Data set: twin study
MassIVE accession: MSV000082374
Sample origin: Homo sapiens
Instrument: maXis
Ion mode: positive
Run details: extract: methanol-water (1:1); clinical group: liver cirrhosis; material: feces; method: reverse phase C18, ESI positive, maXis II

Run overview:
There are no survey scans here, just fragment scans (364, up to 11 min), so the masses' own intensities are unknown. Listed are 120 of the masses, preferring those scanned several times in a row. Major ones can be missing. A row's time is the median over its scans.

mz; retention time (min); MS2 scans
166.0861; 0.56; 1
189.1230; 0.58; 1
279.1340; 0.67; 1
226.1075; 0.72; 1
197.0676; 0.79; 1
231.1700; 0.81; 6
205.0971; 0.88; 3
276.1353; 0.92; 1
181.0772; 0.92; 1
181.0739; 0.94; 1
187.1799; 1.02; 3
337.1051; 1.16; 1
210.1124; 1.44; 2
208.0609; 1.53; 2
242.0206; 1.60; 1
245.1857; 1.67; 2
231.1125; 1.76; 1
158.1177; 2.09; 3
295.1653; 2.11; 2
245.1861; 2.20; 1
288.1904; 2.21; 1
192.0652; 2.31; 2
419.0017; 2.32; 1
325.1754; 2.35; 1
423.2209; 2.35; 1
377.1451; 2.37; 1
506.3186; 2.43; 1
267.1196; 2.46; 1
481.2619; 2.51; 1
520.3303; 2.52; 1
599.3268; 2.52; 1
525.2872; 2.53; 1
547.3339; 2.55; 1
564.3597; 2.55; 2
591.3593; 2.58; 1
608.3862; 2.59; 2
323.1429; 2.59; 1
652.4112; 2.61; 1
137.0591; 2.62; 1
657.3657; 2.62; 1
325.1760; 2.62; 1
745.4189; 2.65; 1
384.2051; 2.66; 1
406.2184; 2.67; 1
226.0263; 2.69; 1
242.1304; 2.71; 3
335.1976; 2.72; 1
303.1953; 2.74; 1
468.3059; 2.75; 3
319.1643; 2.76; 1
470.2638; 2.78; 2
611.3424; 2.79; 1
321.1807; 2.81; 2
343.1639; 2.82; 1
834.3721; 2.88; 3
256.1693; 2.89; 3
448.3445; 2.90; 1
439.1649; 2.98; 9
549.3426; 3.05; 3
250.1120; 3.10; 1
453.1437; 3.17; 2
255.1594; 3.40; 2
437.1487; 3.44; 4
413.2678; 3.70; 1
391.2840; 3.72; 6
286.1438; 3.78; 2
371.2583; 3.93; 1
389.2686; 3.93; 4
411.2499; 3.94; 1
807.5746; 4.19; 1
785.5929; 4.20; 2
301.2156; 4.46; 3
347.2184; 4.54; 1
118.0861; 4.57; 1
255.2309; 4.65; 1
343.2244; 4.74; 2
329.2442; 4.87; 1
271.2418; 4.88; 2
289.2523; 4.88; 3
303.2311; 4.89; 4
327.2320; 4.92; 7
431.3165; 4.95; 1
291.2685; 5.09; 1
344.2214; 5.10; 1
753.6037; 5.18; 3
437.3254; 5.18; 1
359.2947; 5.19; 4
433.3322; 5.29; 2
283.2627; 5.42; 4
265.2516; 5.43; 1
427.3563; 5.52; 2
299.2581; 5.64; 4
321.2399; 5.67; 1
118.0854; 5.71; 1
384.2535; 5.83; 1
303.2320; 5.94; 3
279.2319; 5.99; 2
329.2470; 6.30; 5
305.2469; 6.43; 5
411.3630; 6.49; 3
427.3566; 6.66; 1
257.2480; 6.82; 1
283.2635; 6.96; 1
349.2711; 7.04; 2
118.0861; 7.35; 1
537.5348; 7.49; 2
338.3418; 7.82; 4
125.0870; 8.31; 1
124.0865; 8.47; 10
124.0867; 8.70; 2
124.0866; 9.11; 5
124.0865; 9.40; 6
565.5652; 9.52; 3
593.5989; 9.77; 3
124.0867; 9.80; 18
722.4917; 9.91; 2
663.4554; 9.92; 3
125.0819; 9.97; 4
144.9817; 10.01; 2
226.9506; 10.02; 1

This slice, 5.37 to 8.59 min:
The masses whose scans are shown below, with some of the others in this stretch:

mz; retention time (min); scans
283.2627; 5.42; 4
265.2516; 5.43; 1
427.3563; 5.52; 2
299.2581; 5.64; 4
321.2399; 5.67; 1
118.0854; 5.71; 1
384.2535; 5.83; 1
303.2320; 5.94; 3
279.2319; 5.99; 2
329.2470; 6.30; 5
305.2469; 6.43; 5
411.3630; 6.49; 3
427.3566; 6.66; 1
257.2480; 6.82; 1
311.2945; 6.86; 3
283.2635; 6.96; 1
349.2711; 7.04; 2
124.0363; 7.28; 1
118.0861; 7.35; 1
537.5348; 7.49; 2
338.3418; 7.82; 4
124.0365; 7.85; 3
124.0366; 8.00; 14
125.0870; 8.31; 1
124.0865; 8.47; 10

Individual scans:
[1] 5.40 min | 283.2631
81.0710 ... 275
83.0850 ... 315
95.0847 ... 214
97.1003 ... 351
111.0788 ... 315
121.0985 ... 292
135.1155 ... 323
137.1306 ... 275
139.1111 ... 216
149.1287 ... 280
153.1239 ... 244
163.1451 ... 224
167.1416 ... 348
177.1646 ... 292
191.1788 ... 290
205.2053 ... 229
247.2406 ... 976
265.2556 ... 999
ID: Ion C18H35O2+, likely [M+H]+ of C18H34O2; structure open.

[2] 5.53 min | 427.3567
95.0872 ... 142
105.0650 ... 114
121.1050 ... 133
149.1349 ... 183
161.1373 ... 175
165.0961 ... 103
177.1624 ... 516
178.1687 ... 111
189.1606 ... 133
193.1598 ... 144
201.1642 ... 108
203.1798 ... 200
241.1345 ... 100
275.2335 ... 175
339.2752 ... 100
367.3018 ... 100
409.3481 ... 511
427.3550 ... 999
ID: Ion formula C29H47O2+; adduct and structure open.

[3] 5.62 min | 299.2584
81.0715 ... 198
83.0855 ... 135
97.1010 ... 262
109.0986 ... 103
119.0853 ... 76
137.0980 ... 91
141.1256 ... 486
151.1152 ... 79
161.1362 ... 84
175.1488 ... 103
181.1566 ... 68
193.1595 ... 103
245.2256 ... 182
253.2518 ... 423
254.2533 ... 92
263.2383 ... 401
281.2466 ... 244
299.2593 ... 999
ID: Neutral losses: H2O to 281.2466, CH2O2 to 253.2518, 3 H2O to 245.2256. Low-mass fragments fit 97.1010 C7H13+, 83.0855 C6H11+. Formula: undetermined. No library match.

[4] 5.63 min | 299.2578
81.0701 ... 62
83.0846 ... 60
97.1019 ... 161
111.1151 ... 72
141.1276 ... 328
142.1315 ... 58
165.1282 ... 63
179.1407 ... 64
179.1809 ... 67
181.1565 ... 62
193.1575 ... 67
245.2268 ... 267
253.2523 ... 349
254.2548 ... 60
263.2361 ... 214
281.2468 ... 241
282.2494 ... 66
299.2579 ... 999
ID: Ion C18H35O3+, likely [M+H]+ of C18H34O3; structure open. This scan alone may not settle the call.
Candidates for C18H34O3 [M+H]+, with the chance of each:
10-Oxooctadecanoic acid, CCCCCCCCC(=O)CCCCCCCCC(=O)O 37%
8-oxo-octadecanoic acid, CCCCCCCCCCC(=O)CCCCCCC(=O)O 3%
11-Oxooctadecanoic acid, CCCCCCCC(=O)CCCCCCCCCC(=O)O 3%
none of these 57%
Peak assignments:
81.0701 C6H9+
83.0846 C6H11+
141.1276 C9H17O+
245.2268 C18H29+ (loss of 3 H2O)
253.2523 C17H33O+ (loss of CH2O2)
263.2361 C18H31O+ (loss of 2 H2O)
281.2468 C18H33O2+ (loss of H2O)
299.2579 C18H35O3+ (precursor)

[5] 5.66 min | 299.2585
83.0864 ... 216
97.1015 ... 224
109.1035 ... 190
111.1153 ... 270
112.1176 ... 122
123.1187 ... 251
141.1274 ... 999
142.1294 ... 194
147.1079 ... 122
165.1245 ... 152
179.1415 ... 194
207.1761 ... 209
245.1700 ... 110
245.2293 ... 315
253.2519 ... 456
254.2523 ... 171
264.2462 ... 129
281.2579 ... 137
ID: Ion formula C18H35O3+; adduct and structure open.

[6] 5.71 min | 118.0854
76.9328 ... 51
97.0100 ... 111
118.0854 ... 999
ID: Ion formula probably C5H12NO2+. Another ion of the same compound would help confirm this.

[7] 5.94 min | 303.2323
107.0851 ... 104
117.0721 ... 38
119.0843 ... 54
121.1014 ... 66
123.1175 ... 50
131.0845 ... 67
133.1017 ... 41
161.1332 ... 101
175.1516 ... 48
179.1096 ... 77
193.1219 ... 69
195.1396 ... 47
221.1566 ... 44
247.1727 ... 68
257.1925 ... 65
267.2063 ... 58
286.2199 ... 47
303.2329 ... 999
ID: Ion formula C20H31O2+; adduct and structure open.

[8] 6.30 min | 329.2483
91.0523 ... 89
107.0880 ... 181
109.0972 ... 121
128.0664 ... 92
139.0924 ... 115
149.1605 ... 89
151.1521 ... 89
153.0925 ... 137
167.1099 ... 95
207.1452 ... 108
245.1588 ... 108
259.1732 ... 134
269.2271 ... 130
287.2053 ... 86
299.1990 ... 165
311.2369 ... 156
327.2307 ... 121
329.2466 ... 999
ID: Ion formula probably C22H33O2+.

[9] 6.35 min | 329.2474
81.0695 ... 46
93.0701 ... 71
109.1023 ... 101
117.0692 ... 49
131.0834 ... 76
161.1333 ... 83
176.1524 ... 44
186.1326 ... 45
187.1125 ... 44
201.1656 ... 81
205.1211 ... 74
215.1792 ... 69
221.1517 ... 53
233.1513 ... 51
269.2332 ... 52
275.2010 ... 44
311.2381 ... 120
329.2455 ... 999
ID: Ion formula probably C22H33O2+. This scan alone may not settle the call.

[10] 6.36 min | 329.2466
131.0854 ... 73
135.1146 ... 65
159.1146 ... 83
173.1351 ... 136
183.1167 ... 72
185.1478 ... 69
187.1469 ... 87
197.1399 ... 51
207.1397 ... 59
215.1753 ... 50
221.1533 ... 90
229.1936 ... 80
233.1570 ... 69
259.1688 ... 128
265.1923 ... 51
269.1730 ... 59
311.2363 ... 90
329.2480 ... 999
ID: Ion formula probably C22H33O2+.

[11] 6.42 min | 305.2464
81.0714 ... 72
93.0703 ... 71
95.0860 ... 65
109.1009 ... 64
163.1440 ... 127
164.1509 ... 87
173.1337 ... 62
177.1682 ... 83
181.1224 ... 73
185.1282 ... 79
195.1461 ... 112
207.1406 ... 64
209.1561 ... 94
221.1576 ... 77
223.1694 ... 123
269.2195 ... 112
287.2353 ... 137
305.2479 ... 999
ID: Ion formula C20H33O2+; adduct and structure open.

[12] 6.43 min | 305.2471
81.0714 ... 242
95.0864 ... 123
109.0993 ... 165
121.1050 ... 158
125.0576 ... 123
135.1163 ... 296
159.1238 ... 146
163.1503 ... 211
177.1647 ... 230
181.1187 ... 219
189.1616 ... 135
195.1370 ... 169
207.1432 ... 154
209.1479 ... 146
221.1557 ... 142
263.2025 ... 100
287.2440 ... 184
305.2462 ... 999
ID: Ion formula C20H33O2+; adduct and structure open.

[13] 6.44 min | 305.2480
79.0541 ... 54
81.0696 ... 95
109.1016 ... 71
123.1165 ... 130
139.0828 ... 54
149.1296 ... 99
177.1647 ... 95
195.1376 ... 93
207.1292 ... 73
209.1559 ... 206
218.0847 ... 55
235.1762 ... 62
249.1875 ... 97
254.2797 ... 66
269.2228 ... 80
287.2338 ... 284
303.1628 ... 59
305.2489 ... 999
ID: Low-mass fragments fit 123.1165 C9H15+, 109.1016 C8H13+, 81.0696 C6H9+, 79.0541 C6H7+. Formula: undetermined. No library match.

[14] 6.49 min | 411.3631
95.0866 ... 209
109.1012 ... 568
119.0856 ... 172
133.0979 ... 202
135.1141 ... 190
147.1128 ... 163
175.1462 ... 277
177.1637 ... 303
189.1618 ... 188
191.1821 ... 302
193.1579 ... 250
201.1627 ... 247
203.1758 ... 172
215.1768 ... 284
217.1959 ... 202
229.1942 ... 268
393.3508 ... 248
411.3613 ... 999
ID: Ion formula C29H47O+; adduct and structure open. This scan alone may not settle the call.

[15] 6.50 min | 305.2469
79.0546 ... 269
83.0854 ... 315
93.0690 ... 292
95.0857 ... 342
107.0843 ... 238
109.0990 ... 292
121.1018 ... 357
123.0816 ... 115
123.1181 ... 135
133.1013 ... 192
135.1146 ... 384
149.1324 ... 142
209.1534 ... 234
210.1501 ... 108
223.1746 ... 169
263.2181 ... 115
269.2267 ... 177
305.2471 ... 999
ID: Ion formula C20H33O2+; adduct and structure open.

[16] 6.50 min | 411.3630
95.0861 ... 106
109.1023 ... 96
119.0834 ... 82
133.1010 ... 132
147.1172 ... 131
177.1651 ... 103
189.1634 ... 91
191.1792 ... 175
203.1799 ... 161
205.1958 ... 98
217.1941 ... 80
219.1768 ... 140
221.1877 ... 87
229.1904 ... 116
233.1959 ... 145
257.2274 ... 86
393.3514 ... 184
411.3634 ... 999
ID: Ion formula C29H47O+; adduct and structure open. This scan alone may not settle the call.

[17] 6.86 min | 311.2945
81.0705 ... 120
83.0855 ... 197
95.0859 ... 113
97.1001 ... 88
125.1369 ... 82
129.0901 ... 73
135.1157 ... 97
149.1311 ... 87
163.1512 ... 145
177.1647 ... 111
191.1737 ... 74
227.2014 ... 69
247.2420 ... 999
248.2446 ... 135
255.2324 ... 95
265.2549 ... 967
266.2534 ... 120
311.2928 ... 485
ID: Ion formula C20H39O2+; adduct and structure open. This scan alone may not settle the call.

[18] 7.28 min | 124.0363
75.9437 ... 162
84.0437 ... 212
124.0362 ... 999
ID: Likely inorganic or metal-containing ion. This scan alone may not settle the call.

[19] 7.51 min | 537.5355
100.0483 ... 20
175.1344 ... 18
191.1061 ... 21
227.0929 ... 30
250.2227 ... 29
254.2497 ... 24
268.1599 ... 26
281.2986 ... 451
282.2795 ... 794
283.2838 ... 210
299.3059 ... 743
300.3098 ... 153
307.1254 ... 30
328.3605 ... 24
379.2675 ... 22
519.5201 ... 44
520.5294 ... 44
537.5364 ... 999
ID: [M+H]+ of C34H68N2O2; a weak lead is N-[2-(hexadecanoylamino)ethyl]hexadecanamide, CCCCCCCCCCCCCCCC(=O)NCCNC(=O)CCCCCCCCCCCCCCC or something close to it. This scan alone may not settle the call.
Peak assignments:
282.2795 C18H36NO+
299.3059 C18H39N2O+
519.5201 C34H67N2O+ (loss of H2O)
537.5364 C34H69N2O2+ (precursor)

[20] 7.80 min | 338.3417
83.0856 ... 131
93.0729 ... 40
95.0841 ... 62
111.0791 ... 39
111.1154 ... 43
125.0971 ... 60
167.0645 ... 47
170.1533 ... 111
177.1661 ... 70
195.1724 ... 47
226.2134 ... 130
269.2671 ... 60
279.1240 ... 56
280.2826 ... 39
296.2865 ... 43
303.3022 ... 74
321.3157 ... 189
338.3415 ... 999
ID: Ion formula C22H44NO+; adduct and structure open.

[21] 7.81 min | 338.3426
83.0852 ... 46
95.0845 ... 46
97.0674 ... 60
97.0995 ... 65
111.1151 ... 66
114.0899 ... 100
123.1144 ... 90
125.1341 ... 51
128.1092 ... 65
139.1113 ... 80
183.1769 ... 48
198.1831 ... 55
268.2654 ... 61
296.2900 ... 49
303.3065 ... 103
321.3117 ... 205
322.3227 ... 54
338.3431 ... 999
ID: Low-mass fragments fit 95.0845 C7H11+, 83.0852 C6H11+. Formula: undetermined. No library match.

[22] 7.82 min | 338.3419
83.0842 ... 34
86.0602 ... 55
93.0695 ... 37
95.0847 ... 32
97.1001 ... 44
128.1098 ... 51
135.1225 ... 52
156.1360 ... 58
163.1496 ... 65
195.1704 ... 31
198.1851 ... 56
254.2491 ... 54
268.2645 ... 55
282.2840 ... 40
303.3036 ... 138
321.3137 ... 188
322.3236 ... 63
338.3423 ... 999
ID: Probably FA 22:1 amide, C22H43NO, as [M+H]+.

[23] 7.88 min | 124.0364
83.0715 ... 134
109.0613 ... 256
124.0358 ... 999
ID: Ion formula probably C4H7NNaO2+. This scan alone may not settle the call.

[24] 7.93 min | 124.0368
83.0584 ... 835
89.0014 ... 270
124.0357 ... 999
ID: Ion formula probably C4H7NNaO2+. This scan alone may not settle the call.

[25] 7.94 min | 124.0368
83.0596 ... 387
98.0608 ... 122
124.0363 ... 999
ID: Ion formula probably C4H7NNaO2+. This scan alone may not settle the call.

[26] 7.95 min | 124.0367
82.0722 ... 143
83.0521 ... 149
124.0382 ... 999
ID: Ion formula probably C4H7NNaO2+. This scan alone may not settle the call.

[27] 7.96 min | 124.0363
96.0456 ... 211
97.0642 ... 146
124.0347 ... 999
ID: Ion formula probably C4H7NNaO2+. This scan alone may not settle the call.

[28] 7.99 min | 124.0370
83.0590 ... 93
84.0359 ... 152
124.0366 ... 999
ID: Ion formula probably C4H7NNaO2+. This scan alone may not settle the call.

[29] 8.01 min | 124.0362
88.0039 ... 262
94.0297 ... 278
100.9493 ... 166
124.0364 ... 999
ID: Ion formula probably C4H7NNaO2+. This scan alone may not settle the call.

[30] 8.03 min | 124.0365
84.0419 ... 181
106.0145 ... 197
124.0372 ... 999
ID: Ion formula probably C4H7NNaO2+. This scan alone may not settle the call.

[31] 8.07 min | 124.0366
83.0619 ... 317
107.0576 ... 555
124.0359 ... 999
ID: Ion formula probably C4H7NNaO2+. This scan alone may not settle the call.

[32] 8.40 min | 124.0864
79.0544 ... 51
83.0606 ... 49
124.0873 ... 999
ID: Ion formula C6H10N3+; adduct and structure open. This scan alone may not settle the call.

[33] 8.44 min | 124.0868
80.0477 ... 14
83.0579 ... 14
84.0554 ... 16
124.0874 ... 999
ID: Ion formula C6H10N3+; adduct and structure open. This scan alone may not settle the call.

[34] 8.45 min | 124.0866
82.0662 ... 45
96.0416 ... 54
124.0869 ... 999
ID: Ion formula probably C6H10N3+. This scan alone may not settle the call.

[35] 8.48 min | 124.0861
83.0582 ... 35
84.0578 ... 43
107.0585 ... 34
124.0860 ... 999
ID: Ion formula C6H10N3+; adduct and structure open. This scan alone may not settle the call.

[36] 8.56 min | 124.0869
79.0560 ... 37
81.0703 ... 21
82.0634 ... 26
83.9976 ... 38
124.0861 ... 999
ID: Ion C6H10N3+, likely [M+H]+ of C6H9N3; structure open.

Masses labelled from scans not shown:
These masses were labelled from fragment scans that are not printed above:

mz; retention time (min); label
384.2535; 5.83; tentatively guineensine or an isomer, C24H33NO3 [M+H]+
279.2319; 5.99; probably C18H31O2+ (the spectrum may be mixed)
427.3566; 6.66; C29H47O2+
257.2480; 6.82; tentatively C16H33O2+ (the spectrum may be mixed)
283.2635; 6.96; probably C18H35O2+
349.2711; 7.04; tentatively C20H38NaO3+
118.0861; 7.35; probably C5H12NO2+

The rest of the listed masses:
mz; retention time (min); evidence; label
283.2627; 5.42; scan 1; probably C18H34O2 [M+H]+
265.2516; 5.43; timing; probably [M+H-H2O]+ of the molecule that gives 283.2627 (C18H34O2)
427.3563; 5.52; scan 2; probably C29H47O2+
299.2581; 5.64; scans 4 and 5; probably C18H34O3 [M+H]+
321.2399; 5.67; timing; probably [M+Na]+ of the molecule that gives 299.2581 (C18H34O3)
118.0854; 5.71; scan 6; tentatively C5H12NO2+
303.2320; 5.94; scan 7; probably C20H31O2+
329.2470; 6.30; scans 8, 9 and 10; tentatively C22H33O2+
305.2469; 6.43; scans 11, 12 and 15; probably C20H33O2+
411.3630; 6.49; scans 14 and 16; probably C29H47O+
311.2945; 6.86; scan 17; probably C20H39O2+
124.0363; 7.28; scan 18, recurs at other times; probably an inorganic or metal-containing ion (perhaps background, or a peak's tail)
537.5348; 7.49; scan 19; tentatively N-[2-(hexadecanoylamino)ethyl]hexadecanamide or an isomer, C34H68N2O2 [M+H]+, usually a lab contaminant
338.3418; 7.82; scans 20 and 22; likely FA 22:1 amide, C22H43NO [M+H]+, usually a lab contaminant
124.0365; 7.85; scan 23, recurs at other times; tentatively C4H7NNaO2+ (perhaps background, or a peak's tail)
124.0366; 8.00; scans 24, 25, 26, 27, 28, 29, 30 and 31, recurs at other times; tentatively C4H7NNaO2+ (perhaps background, or a peak's tail)
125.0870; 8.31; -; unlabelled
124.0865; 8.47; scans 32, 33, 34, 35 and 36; probably C6H9N3 [M+H]+

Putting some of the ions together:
- At 5.42 min, 2 masses probably come from one molecule, C18H34O2: 283.2627 [M+H]+ and 265.2516 [M+H-H2O]+.
- At 5.64 min, 2 masses probably come from one molecule, C18H34O3: 299.2581 [M+H]+ and 321.2399 [M+Na]+.